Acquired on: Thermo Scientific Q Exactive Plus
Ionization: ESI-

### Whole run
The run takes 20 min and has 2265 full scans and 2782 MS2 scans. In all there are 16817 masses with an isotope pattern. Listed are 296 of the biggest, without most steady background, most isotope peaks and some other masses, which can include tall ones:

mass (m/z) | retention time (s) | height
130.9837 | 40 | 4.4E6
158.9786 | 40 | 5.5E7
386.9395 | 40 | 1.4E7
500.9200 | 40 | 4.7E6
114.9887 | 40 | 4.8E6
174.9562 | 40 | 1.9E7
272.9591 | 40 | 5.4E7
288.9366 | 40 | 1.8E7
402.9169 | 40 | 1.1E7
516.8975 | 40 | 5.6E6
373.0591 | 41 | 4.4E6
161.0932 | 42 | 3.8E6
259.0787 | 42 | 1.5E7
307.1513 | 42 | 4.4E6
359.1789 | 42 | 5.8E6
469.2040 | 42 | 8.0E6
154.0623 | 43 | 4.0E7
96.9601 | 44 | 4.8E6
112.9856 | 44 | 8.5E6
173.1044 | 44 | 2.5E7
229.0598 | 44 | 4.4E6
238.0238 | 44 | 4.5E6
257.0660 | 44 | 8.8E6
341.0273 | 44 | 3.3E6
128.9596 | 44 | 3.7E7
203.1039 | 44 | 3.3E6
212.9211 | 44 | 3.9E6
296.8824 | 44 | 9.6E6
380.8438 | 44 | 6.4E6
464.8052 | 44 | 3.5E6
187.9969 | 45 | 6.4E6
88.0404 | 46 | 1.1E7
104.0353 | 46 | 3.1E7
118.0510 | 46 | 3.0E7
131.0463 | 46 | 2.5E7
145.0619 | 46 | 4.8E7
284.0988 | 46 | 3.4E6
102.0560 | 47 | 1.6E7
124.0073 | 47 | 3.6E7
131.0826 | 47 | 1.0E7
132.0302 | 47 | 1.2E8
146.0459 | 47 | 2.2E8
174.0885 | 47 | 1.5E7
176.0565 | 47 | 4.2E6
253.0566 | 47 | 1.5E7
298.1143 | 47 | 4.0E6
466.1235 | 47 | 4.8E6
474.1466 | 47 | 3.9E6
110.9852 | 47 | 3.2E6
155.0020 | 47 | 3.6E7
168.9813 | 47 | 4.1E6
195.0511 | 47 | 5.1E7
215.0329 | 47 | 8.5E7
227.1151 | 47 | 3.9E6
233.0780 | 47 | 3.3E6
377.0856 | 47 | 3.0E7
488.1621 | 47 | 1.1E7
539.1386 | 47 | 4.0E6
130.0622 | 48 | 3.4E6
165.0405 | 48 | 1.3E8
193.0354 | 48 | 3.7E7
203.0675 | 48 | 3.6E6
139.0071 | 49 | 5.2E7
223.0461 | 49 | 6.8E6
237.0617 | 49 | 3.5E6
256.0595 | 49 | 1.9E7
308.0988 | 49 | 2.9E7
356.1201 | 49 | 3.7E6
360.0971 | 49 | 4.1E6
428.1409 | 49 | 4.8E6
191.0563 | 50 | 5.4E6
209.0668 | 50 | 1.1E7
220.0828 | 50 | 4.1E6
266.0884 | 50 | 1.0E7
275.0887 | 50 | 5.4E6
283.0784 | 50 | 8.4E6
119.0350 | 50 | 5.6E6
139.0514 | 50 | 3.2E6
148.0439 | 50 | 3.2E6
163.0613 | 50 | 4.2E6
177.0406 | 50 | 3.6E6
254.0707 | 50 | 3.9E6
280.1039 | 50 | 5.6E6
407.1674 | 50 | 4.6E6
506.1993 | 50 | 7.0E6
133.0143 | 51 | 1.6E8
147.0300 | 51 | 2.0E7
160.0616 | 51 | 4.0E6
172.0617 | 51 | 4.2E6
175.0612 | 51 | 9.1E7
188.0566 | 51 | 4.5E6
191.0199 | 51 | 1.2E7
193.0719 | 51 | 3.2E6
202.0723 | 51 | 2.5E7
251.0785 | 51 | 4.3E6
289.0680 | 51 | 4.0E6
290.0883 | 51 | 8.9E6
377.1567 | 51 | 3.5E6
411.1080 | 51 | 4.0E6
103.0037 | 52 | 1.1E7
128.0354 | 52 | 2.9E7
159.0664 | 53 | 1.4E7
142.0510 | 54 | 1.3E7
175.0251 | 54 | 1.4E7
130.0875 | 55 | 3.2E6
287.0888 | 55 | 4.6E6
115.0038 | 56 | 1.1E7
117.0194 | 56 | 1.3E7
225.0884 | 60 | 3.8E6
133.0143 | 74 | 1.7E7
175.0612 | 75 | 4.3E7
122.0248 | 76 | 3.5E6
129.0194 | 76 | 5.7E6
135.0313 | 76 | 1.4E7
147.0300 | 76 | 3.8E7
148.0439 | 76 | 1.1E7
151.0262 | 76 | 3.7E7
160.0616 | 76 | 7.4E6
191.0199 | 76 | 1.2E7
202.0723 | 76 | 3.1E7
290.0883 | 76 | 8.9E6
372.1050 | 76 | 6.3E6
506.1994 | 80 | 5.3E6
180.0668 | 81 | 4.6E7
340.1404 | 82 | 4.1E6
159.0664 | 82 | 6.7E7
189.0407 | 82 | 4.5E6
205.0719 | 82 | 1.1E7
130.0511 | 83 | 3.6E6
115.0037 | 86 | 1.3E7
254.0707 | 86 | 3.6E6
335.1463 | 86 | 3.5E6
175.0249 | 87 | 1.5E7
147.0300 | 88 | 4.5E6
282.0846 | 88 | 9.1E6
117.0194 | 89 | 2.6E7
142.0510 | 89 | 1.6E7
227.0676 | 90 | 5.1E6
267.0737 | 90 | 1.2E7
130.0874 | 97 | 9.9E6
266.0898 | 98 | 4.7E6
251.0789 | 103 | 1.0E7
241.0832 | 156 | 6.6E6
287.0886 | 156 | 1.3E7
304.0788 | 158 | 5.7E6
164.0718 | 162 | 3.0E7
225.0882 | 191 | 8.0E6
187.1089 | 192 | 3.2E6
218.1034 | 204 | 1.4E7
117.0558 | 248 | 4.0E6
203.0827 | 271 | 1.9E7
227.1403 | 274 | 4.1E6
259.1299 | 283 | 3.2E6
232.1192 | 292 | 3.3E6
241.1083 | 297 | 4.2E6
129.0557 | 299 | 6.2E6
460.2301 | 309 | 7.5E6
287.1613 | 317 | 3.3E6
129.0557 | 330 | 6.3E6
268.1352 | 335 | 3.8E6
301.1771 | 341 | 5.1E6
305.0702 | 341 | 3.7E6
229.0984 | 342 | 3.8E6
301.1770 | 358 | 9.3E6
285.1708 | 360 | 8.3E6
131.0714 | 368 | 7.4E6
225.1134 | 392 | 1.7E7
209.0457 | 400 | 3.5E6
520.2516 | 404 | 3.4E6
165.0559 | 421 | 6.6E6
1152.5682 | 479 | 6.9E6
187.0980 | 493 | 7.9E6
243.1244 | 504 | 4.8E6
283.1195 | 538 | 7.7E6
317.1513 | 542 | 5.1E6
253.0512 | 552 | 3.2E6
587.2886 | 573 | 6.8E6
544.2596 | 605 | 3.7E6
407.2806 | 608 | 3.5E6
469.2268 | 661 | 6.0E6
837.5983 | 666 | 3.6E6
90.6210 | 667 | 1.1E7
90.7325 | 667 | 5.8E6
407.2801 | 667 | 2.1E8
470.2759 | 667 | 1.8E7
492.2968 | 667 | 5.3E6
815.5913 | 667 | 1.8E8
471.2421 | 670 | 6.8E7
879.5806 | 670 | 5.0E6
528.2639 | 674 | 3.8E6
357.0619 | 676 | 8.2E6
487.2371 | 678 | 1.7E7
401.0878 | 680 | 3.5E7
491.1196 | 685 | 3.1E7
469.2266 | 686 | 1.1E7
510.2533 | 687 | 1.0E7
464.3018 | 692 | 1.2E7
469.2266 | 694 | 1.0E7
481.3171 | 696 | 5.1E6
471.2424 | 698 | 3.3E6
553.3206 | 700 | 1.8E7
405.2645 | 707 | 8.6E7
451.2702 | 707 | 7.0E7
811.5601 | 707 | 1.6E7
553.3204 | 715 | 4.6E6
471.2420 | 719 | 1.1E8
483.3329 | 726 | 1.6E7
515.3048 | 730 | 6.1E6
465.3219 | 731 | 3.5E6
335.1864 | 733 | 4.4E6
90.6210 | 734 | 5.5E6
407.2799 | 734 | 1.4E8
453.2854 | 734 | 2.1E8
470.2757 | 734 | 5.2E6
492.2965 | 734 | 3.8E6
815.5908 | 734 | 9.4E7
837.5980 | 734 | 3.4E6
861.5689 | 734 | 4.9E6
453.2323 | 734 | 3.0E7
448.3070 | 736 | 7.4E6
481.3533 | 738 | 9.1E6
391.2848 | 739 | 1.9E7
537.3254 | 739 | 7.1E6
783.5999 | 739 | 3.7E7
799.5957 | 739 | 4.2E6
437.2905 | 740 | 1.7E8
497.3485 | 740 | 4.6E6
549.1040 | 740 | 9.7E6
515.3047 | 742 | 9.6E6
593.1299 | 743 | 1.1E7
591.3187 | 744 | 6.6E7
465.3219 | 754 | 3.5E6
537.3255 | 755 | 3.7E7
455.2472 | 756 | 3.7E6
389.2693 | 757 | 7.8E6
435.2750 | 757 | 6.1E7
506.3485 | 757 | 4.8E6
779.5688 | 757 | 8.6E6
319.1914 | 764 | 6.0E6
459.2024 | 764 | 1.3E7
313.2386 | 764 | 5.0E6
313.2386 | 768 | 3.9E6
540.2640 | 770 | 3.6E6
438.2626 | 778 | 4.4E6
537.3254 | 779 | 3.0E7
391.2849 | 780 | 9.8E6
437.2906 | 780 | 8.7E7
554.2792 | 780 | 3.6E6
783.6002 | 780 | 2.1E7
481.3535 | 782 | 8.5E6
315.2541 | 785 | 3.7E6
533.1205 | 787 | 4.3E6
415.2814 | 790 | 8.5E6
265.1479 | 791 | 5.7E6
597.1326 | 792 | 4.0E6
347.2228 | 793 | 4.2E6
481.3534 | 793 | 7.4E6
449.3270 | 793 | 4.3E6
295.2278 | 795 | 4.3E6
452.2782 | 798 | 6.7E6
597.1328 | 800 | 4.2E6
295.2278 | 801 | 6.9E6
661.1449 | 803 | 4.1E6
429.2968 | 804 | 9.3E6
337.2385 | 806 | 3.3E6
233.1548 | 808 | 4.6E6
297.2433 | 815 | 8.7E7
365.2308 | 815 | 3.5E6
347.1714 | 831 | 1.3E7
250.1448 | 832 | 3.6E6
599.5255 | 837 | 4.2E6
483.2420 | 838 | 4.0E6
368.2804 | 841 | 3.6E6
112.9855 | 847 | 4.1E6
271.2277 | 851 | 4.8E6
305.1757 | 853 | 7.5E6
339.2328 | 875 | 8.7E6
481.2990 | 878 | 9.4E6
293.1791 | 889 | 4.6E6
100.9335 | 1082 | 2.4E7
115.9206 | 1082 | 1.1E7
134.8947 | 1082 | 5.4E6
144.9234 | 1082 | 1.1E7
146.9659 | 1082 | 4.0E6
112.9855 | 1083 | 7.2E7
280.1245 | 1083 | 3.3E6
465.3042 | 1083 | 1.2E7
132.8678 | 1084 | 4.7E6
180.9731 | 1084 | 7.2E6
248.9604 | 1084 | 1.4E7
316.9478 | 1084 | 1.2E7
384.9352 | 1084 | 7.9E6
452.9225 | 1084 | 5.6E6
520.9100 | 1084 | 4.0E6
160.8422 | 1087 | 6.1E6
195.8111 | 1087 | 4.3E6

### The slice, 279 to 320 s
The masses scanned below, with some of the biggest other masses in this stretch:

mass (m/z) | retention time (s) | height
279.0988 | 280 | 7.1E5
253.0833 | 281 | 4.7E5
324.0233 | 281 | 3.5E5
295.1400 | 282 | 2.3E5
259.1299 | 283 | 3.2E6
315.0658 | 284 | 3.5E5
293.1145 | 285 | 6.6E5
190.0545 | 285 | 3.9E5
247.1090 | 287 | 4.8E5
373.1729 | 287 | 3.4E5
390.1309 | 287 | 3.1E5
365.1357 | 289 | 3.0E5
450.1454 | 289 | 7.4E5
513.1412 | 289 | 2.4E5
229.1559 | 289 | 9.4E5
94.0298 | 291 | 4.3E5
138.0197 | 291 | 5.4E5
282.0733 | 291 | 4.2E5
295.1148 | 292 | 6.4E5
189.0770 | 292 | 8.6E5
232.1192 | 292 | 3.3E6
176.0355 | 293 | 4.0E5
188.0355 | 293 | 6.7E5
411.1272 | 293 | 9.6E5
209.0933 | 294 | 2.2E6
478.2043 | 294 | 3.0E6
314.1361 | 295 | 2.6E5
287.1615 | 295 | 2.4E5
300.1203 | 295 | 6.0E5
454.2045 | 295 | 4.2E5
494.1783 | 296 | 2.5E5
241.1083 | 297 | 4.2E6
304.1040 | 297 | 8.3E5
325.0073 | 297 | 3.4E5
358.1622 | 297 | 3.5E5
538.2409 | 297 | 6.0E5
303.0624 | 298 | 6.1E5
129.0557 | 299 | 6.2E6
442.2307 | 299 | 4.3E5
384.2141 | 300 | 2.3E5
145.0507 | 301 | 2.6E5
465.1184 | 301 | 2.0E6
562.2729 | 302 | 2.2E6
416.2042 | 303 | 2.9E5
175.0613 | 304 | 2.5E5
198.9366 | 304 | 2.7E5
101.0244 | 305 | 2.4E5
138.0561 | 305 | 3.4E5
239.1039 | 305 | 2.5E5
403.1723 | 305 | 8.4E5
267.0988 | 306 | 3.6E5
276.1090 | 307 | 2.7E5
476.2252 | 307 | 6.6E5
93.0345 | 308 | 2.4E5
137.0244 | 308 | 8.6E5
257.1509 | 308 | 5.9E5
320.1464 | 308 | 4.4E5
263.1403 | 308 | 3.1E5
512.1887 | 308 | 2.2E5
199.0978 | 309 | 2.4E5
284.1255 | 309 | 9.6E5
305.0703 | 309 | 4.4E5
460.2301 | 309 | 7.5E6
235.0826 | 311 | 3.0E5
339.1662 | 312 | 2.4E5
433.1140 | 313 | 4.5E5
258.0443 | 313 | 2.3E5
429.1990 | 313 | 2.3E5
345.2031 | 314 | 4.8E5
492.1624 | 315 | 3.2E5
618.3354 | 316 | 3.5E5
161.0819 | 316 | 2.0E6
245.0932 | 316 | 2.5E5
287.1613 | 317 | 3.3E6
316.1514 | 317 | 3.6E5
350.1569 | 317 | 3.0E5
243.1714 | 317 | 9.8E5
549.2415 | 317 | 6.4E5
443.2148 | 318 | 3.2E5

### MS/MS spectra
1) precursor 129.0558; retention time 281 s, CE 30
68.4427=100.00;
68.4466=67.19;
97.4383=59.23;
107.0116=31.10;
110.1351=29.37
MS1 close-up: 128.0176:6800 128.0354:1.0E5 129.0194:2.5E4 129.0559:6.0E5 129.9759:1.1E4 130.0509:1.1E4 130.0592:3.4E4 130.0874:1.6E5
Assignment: Composition C6H9O3-; not identified further. This scan alone may not settle the call. Some main peaks are unassigned, so the spectrum may be mixed.

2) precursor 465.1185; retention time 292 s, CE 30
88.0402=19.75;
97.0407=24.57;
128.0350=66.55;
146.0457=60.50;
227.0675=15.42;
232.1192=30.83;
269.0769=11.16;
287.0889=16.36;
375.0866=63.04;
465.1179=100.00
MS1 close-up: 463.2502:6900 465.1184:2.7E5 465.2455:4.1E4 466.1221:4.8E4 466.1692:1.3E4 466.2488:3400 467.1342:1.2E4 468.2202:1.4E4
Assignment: Tentative formulas, best first: C19H22N4O8P- 0.46; C17H25N2O11S- 0.33.

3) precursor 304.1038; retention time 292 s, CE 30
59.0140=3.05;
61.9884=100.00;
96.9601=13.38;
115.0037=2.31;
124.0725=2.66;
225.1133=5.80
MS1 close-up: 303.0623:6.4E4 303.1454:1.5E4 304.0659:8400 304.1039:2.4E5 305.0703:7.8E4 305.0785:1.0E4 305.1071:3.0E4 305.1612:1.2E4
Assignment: Tentative composition C12H18NO8-.

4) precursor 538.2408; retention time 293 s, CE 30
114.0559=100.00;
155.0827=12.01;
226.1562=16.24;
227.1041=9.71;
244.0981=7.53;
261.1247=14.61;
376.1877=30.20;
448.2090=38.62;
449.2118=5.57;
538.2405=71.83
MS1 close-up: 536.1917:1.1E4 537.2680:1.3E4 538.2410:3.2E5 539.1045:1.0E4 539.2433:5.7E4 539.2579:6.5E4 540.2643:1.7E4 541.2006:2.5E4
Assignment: Ion C25H36N3O10-, likely [M-H]- of C25H37N3O10; structure open.
Ranked candidates for C25H37N3O10 [M-H]-:
- CC(C)C(NCC(=O)C(O)C(O)C(O)CO)C(=O)NC(Cc1ccc(O)cc1)C(=O)N1CCCC1C(=O)O (in silico) 0.13
- CC(C)C(NC(=O)C(Cc1ccc(O)cc1)NCC(=O)C(O)C(O)C(O)CO)C(=O)N1CCCC1C(=O)O (in silico) 0.03
- none of these 0.84

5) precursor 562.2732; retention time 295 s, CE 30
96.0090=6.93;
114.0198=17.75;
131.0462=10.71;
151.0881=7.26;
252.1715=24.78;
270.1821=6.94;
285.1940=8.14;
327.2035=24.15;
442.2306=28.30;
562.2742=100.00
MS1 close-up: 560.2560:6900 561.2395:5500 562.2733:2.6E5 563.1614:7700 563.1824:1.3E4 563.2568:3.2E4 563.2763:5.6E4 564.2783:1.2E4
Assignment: Unknown.

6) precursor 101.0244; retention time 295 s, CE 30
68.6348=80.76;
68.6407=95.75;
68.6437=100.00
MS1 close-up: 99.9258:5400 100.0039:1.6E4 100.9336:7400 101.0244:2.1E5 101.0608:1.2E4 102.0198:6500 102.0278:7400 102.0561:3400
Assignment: Tentative composition C4H5O3-. Possibly formed in the source. Some main peaks are unassigned, so the spectrum may be mixed.

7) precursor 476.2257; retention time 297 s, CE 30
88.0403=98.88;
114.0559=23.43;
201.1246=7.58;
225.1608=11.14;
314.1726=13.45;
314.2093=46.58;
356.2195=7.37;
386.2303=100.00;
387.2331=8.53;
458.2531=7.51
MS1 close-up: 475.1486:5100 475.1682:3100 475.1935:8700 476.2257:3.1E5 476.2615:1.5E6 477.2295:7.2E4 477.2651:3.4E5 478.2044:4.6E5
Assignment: Tentative formulas, best first: C20H34N3O10- 0.78. If right, neutral C20H35N3O10, [M-H]-. The spectrum may be mixed.

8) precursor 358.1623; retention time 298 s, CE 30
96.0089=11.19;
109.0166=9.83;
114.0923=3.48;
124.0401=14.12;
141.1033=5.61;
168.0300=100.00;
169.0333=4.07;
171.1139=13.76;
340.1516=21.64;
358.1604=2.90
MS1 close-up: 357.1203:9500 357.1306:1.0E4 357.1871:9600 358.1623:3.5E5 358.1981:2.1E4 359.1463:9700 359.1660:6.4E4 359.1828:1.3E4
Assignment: Tentative composition C15H24N3O7-.

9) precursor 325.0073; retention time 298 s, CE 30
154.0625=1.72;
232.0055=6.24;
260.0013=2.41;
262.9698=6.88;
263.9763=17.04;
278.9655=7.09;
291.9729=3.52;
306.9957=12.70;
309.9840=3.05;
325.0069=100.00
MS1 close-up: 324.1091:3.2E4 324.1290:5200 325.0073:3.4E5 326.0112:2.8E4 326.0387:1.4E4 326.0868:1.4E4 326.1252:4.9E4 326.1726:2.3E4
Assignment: Tentative composition C11H9N4O4S2-.

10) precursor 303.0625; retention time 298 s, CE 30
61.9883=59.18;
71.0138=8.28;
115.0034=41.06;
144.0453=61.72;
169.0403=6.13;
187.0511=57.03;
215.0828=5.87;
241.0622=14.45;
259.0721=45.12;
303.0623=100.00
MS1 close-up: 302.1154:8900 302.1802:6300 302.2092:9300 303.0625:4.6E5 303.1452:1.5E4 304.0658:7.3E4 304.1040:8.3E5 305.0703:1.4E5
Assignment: Composition C14H11N2O6-; not identified further. Class: Carboxylic acids and derivatives.

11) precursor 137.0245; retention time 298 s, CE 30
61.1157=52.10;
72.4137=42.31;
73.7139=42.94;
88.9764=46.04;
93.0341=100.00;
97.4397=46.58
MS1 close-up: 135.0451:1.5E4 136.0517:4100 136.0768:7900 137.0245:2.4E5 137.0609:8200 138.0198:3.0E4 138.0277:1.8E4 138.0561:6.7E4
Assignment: Composition C7H5O3-; not identified further. This scan alone may not settle the call. Some main peaks are unassigned, so the spectrum may be mixed.

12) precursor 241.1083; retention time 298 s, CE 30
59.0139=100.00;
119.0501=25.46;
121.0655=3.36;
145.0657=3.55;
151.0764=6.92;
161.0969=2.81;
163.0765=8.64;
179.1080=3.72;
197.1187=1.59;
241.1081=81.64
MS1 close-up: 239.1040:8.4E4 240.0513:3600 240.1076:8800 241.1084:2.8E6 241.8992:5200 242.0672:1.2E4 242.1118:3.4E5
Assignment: Composition C12H17O5-; not identified further.

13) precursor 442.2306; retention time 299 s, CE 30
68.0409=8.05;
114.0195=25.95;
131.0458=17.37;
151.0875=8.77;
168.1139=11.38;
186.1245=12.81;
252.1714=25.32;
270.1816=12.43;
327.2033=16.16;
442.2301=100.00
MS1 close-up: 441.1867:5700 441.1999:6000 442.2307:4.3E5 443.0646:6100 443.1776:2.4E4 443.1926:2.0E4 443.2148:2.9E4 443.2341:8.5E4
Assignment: Peaks explained: 327.2033 C15H27N4O4-, 270.1816 C13H24N3O3-, 252.1714 C13H22N3O2-, 186.1245 C8H16N3O2-, 131.0458 C4H7N2O3-, 114.0195 C4H4NO3-. Tentative composition C19H32N5O7-.

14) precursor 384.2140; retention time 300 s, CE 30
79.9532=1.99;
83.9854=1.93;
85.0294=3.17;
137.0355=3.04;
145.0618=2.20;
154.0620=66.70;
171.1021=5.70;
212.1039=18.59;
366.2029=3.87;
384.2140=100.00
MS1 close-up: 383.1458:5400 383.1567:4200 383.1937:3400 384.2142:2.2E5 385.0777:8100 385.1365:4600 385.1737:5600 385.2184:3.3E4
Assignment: Ion C18H30N3O6-, likely [M-H]- of C18H31N3O6; structure open.

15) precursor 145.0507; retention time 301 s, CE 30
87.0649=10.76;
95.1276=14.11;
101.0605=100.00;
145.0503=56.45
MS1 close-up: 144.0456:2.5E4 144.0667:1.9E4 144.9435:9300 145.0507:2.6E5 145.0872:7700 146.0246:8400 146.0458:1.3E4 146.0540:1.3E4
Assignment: Composition C6H9O4-; not identified further.

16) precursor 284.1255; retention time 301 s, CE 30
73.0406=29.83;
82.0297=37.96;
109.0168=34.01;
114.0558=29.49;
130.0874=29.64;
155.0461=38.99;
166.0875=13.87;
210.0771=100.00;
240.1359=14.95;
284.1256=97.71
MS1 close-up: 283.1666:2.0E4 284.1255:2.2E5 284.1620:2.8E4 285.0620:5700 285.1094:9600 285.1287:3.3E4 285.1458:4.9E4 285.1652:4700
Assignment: Tentative composition C12H18N3O5-.

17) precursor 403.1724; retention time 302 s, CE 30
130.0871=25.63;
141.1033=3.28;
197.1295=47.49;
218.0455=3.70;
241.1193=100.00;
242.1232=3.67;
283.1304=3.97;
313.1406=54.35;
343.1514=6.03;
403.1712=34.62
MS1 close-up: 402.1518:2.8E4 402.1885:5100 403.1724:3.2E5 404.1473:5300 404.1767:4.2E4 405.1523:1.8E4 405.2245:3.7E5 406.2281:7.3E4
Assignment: Ion C17H27N2O9-, likely [M-H]- of C17H28N2O9; structure open.
Ranked candidates for C17H28N2O9 [M-H]-:
- CC(C)CC(NC(=O)C1CCC(=O)N1CC1(O)OC(CO)C(O)C1O)C(=O)O (in silico) 0.05
- CCC(C)C(NC(=O)C1CCC(=O)N1CC1(O)OC(CO)C(O)C1O)C(=O)O (in silico) 0.05
- none of these 0.90

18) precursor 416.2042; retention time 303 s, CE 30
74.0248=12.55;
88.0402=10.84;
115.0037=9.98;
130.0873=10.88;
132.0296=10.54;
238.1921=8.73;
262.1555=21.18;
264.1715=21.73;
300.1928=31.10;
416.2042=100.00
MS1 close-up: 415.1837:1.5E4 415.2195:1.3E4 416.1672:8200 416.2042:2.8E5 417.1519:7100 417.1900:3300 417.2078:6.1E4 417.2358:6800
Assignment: Tentative composition C18H30N3O8-.

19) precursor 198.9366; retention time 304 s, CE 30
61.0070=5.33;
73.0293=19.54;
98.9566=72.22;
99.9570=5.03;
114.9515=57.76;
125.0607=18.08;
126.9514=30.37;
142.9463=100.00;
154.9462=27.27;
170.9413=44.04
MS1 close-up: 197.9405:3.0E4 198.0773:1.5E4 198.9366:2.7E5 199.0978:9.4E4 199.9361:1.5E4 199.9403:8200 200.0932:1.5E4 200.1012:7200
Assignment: Likely inorganic or metal-containing ion.

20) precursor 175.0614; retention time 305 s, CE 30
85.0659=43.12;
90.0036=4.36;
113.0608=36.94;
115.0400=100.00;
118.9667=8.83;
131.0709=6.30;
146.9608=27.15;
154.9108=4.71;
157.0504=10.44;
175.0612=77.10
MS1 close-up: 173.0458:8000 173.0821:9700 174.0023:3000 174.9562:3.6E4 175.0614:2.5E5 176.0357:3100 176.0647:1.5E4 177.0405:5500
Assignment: C7H12O5, seen as [M-H]-. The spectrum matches 2-Isopropylmalic acid, O=C(O)C(O)(CC(=O)O)C(C)C (MSI level 2).

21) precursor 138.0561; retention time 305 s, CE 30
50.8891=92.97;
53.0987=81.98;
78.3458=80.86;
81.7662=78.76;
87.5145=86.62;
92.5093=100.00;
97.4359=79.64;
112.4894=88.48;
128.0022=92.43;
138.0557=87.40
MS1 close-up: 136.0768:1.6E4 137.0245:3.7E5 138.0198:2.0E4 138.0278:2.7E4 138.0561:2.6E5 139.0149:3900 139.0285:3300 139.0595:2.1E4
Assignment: Composition C7H8NO2-; not identified further. This scan alone may not settle the call. Some main peaks are unassigned, so the spectrum may be mixed.

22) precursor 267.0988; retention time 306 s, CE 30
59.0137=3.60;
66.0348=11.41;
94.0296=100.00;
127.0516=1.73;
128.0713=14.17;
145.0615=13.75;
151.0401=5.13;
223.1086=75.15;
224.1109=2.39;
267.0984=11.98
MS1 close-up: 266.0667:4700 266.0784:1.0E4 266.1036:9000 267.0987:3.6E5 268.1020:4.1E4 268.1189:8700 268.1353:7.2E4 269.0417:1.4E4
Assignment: Fragments: 223.1086 C11H15N2O3-, 94.0296 C5H4NO-. Ion C12H15N2O5-, likely [M-H]- of C12H16N2O5; structure open.
Ranked candidates for C12H16N2O5 [M-H]-:
- NC(CCCCn1cc(C(=O)O)ccc1=O)C(=O)O 0.18
- NC(CCCCn1c(C=O)ccc1C(=O)O)C(=O)O (in silico) 0.15
- none of these 0.67

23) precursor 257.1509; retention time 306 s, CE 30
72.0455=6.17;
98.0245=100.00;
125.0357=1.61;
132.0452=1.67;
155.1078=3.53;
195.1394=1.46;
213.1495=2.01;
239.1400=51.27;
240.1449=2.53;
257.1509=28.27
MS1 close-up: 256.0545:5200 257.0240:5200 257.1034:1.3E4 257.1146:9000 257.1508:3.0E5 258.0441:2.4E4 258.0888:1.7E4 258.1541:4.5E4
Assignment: Composition C12H21N2O4-; not identified further.

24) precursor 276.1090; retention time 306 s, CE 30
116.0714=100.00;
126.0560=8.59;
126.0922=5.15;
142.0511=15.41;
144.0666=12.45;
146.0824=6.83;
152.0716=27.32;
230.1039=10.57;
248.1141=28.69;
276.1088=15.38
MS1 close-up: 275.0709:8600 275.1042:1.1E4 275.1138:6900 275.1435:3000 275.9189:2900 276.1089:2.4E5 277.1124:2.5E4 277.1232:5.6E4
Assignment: Tentative composition C11H18NO7-.

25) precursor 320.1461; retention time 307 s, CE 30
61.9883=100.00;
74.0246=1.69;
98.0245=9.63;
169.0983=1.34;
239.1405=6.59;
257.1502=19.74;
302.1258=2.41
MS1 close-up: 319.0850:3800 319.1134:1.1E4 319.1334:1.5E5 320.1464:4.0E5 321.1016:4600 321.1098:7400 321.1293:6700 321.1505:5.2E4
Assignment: Tentative composition C12H22N3O7-.

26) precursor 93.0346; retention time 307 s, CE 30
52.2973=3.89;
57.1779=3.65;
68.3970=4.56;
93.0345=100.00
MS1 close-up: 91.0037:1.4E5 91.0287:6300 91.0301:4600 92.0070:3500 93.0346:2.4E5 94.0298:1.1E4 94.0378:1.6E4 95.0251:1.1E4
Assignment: Comes out with scan 11, which has this ion among its fragments, so it may be a piece broken off in the ion source. Without that clue: Tentative composition C6H5O-. Possibly formed in the source.

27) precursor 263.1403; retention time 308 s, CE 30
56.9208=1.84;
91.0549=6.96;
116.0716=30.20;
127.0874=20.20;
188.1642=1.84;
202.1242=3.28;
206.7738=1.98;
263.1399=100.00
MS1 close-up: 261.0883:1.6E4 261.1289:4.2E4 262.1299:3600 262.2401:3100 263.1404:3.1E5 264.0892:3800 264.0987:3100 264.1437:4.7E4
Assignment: [M-H]- of C14H20N2O3; probably Phenylalanylvaline, CC(C)C(NC(=O)C(N)Cc1ccccc1)C(=O)O or a near isomer.

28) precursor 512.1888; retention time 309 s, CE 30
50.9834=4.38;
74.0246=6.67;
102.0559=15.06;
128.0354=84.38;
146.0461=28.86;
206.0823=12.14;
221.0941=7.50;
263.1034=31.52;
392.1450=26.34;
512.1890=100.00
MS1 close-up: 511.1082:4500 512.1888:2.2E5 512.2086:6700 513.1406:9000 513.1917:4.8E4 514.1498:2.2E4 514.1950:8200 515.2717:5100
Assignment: No confident match or formula.

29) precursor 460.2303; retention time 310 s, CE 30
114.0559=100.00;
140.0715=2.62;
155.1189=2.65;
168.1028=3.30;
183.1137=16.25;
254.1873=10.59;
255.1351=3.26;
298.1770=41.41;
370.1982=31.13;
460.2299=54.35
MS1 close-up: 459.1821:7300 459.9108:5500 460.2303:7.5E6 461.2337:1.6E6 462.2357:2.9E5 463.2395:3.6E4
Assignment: Ion C20H34N3O9-, likely [M-H]- of C20H35N3O9; structure open. Class: Carboxylic acids and derivatives.
Ranked candidates for C20H35N3O9 [M-H]-:
- CC(C)CC(NCC(=O)C(O)C(O)C(O)CO)C(=O)NC(C)C(=O)N1CCCC1C(=O)O (in silico) 0.04
- CCC(C)C(NCC(=O)C(O)C(O)C(O)CO)C(=O)NC(C)C(=O)N1CCCC1C(=O)O (in silico) 0.04
- CCC(C)C(NC(=O)C(C)NCC(=O)C(O)C(O)C(O)CO)C(=O)N1CCCC1C(=O)O (in silico) 0.04
- CC(C)CC(NC(=O)C(C)NCC(=O)C(O)C(O)C(O)CO)C(=O)N1CCCC1C(=O)O (in silico) 0.03
- none of these 0.85

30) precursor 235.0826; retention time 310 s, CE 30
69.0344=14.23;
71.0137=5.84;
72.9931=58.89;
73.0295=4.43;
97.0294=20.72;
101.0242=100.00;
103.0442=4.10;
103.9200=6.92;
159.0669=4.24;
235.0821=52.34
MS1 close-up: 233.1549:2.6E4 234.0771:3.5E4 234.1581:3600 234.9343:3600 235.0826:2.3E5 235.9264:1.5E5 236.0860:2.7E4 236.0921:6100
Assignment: Peaks explained: 101.0242 C4H5O3-, 97.0294 C5H5O2-, 72.9931 C2HO3-. Ion C9H15O7-, likely [M-H]- of C9H16O7; structure open.

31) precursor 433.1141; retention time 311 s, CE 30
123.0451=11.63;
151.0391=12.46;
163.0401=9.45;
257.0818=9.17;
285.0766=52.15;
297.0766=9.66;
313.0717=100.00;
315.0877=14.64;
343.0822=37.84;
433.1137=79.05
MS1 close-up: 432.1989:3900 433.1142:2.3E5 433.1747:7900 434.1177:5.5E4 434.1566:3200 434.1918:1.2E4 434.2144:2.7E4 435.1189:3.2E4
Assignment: Ion C21H21O10-, likely [M-H]- of C21H22O10; structure open.

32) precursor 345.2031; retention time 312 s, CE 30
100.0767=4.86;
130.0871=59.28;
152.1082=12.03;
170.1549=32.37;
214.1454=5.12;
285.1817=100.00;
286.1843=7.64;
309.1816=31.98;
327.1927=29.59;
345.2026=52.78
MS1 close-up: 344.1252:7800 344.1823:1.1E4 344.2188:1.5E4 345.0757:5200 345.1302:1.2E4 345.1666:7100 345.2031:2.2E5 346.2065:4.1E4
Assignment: Composition C16H29N2O6-; not identified further. Class: Carboxylic acids and derivatives.

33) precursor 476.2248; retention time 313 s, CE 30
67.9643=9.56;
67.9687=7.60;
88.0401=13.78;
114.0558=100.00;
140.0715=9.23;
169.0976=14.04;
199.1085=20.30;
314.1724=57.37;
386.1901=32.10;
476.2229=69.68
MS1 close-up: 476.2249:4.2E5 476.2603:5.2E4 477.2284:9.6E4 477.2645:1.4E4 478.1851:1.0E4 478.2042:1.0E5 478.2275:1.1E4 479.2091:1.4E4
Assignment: Tentative formulas, best first: C20H34N3O10- 0.71. Losses from the precursor: C6H10O5 to 314.1724.

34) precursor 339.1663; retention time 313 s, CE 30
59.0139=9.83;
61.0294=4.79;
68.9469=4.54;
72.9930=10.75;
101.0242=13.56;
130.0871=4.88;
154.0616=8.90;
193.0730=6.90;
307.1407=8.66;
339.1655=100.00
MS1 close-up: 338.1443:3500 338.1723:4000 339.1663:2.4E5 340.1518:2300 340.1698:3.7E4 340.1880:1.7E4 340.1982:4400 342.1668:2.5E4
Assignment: Tentative composition C14H27O9-.
Ranked candidates for C14H28O9 [M-H]-:
- CCC(O)C(O)C(C)C(O)COC1OC(CO)C(O)C(O)C1O 0.11
- CCOC1C(COCCO)OC(O)C(OCCO)C1OCCO 0.05
- CC(O)C(O)C(O)C(CCO)OC1OC(CO)C(O)C(O)C1C 0.05
- none of these 0.79

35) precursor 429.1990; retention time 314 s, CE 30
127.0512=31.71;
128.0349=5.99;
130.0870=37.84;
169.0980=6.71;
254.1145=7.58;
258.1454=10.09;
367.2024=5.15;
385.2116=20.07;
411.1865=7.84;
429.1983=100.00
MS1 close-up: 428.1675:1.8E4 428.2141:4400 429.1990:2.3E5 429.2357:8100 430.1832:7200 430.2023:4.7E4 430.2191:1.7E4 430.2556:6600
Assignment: No annotation.

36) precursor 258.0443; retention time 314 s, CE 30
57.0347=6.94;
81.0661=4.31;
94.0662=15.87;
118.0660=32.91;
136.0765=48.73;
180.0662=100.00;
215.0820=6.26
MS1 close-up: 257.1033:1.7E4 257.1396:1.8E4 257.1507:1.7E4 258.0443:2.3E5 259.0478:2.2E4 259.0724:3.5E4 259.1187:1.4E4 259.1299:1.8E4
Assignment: Assigned ions: 180.0662 C9H10NO3-, 136.0765 C8H10NO-, 118.0660 C8H8N-. Ion C10H12NO5S-, likely [M-H]- of C10H13NO5S; structure open.

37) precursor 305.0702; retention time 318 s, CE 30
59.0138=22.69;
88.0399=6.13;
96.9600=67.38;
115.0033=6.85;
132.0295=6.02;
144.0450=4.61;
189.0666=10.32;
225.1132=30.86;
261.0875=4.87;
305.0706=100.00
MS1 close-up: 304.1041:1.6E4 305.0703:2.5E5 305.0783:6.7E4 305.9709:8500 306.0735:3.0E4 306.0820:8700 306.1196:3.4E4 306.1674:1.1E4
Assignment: Ion C12H17O7S-, likely [M-H]- of C12H18O7S; structure open. This scan alone may not settle the call.
Ranked candidates for C12H18O7S [M-H]-:
- Sulfo jasmonate, O=C(O)CC1CCC(=O)C1CC=CCCOS(=O)(=O)O 0.11
- CC(C=CCC1C(=O)CCC1CC(=O)O)OS(=O)(=O)O 0.05
- none of these 0.84

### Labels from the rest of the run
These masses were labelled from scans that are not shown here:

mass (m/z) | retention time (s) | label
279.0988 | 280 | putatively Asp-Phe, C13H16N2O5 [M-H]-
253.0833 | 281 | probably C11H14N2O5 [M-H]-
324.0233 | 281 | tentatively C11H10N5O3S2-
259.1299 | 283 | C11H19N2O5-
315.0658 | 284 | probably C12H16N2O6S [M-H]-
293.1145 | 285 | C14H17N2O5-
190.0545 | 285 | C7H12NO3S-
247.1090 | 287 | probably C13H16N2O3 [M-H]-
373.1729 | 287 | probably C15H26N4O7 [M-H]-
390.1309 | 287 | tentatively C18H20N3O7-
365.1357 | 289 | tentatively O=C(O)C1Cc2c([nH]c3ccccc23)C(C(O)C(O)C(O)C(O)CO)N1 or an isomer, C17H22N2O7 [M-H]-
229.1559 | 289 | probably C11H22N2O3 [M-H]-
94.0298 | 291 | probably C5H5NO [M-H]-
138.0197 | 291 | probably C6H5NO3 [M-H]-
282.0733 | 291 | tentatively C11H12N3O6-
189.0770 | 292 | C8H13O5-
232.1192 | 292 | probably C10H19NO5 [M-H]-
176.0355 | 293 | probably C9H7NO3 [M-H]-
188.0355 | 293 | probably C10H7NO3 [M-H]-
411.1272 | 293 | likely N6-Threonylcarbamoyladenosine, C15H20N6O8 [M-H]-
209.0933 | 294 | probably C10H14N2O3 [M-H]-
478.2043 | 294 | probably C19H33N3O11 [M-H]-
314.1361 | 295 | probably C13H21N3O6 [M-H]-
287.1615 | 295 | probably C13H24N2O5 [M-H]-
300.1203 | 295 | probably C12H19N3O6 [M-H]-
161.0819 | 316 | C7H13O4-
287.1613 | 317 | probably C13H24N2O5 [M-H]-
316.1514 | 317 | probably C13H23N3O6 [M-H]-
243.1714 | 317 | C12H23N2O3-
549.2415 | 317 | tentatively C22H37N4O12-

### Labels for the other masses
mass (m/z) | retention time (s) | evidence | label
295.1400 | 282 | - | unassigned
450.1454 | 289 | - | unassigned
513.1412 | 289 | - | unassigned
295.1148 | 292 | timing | probably [M+NO3]- of the molecule that gives 232.1192 (C10H19NO5)
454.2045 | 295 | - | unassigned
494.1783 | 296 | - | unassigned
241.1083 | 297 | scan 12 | C12H17O5-
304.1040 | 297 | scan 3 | tentatively C12H18NO8-
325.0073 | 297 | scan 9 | tentatively C11H9N4O4S2-
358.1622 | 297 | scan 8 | tentatively C15H24N3O7-
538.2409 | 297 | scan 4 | probably C25H37N3O10 [M-H]-
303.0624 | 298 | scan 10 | C14H11N2O6-
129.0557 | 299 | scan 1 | probably C6H9O3- (the spectrum may be mixed)
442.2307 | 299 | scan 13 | tentatively C19H32N5O7-
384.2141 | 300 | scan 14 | probably C18H31N3O6 [M-H]-
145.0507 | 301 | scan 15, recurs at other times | C6H9O4- (perhaps background, or a peak's tail)
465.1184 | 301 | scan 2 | unassigned
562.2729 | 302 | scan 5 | unassigned
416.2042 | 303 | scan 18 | tentatively C18H30N3O8-
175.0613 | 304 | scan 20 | putatively 2-Isopropylmalic acid, C7H12O5 [M-H]-
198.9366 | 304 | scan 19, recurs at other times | probably an inorganic or metal-containing ion (perhaps background, or a peak's tail)
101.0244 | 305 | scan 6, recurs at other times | tentatively C4H5O3- (the spectrum may be mixed) (perhaps background, or a peak's tail)
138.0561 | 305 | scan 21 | probably C7H8NO2- (the spectrum may be mixed)
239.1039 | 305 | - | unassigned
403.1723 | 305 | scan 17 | probably C17H28N2O9 [M-H]-
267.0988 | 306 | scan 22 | probably C12H16N2O5 [M-H]-
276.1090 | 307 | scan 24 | tentatively C11H18NO7-
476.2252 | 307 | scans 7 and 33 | unassigned
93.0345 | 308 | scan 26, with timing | C6H5O-, probably an in-source fragment of the molecule that gives 137.0244 (C7H5O3-)
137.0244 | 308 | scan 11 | probably C7H5O3- (the spectrum may be mixed)
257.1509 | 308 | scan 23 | C12H21N2O4-
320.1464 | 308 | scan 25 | tentatively C12H22N3O7-
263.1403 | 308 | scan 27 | likely Phenylalanylvaline or an isomer, C14H20N2O3 [M-H]-
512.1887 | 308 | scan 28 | unassigned
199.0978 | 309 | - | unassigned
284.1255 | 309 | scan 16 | tentatively C12H18N3O5-
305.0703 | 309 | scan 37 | probably C12H18O7S [M-H]-
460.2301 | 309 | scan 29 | probably C20H35N3O9 [M-H]-
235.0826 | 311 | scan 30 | probably C9H16O7 [M-H]-
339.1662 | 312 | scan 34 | tentatively C14H27O9-
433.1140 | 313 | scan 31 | probably C21H22O10 [M-H]-
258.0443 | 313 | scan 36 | probably C10H13NO5S [M-H]-
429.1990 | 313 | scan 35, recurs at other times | unassigned (perhaps background, or a peak's tail)
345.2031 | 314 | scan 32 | C16H29N2O6-
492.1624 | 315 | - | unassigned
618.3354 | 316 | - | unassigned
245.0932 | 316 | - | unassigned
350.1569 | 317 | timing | probably [M+NO3]- of the molecule that gives 287.1613 (C13H24N2O5)
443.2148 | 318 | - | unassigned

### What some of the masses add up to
- At 292 s, 2 masses probably come from one molecule, C10H19NO5: 232.1192 [M-H]- and 295.1148 [M+NO3]-.
- At 317 s, 2 masses probably come from one molecule, C13H24N2O5: 287.1613 [M-H]- and 350.1569 [M+NO3]-.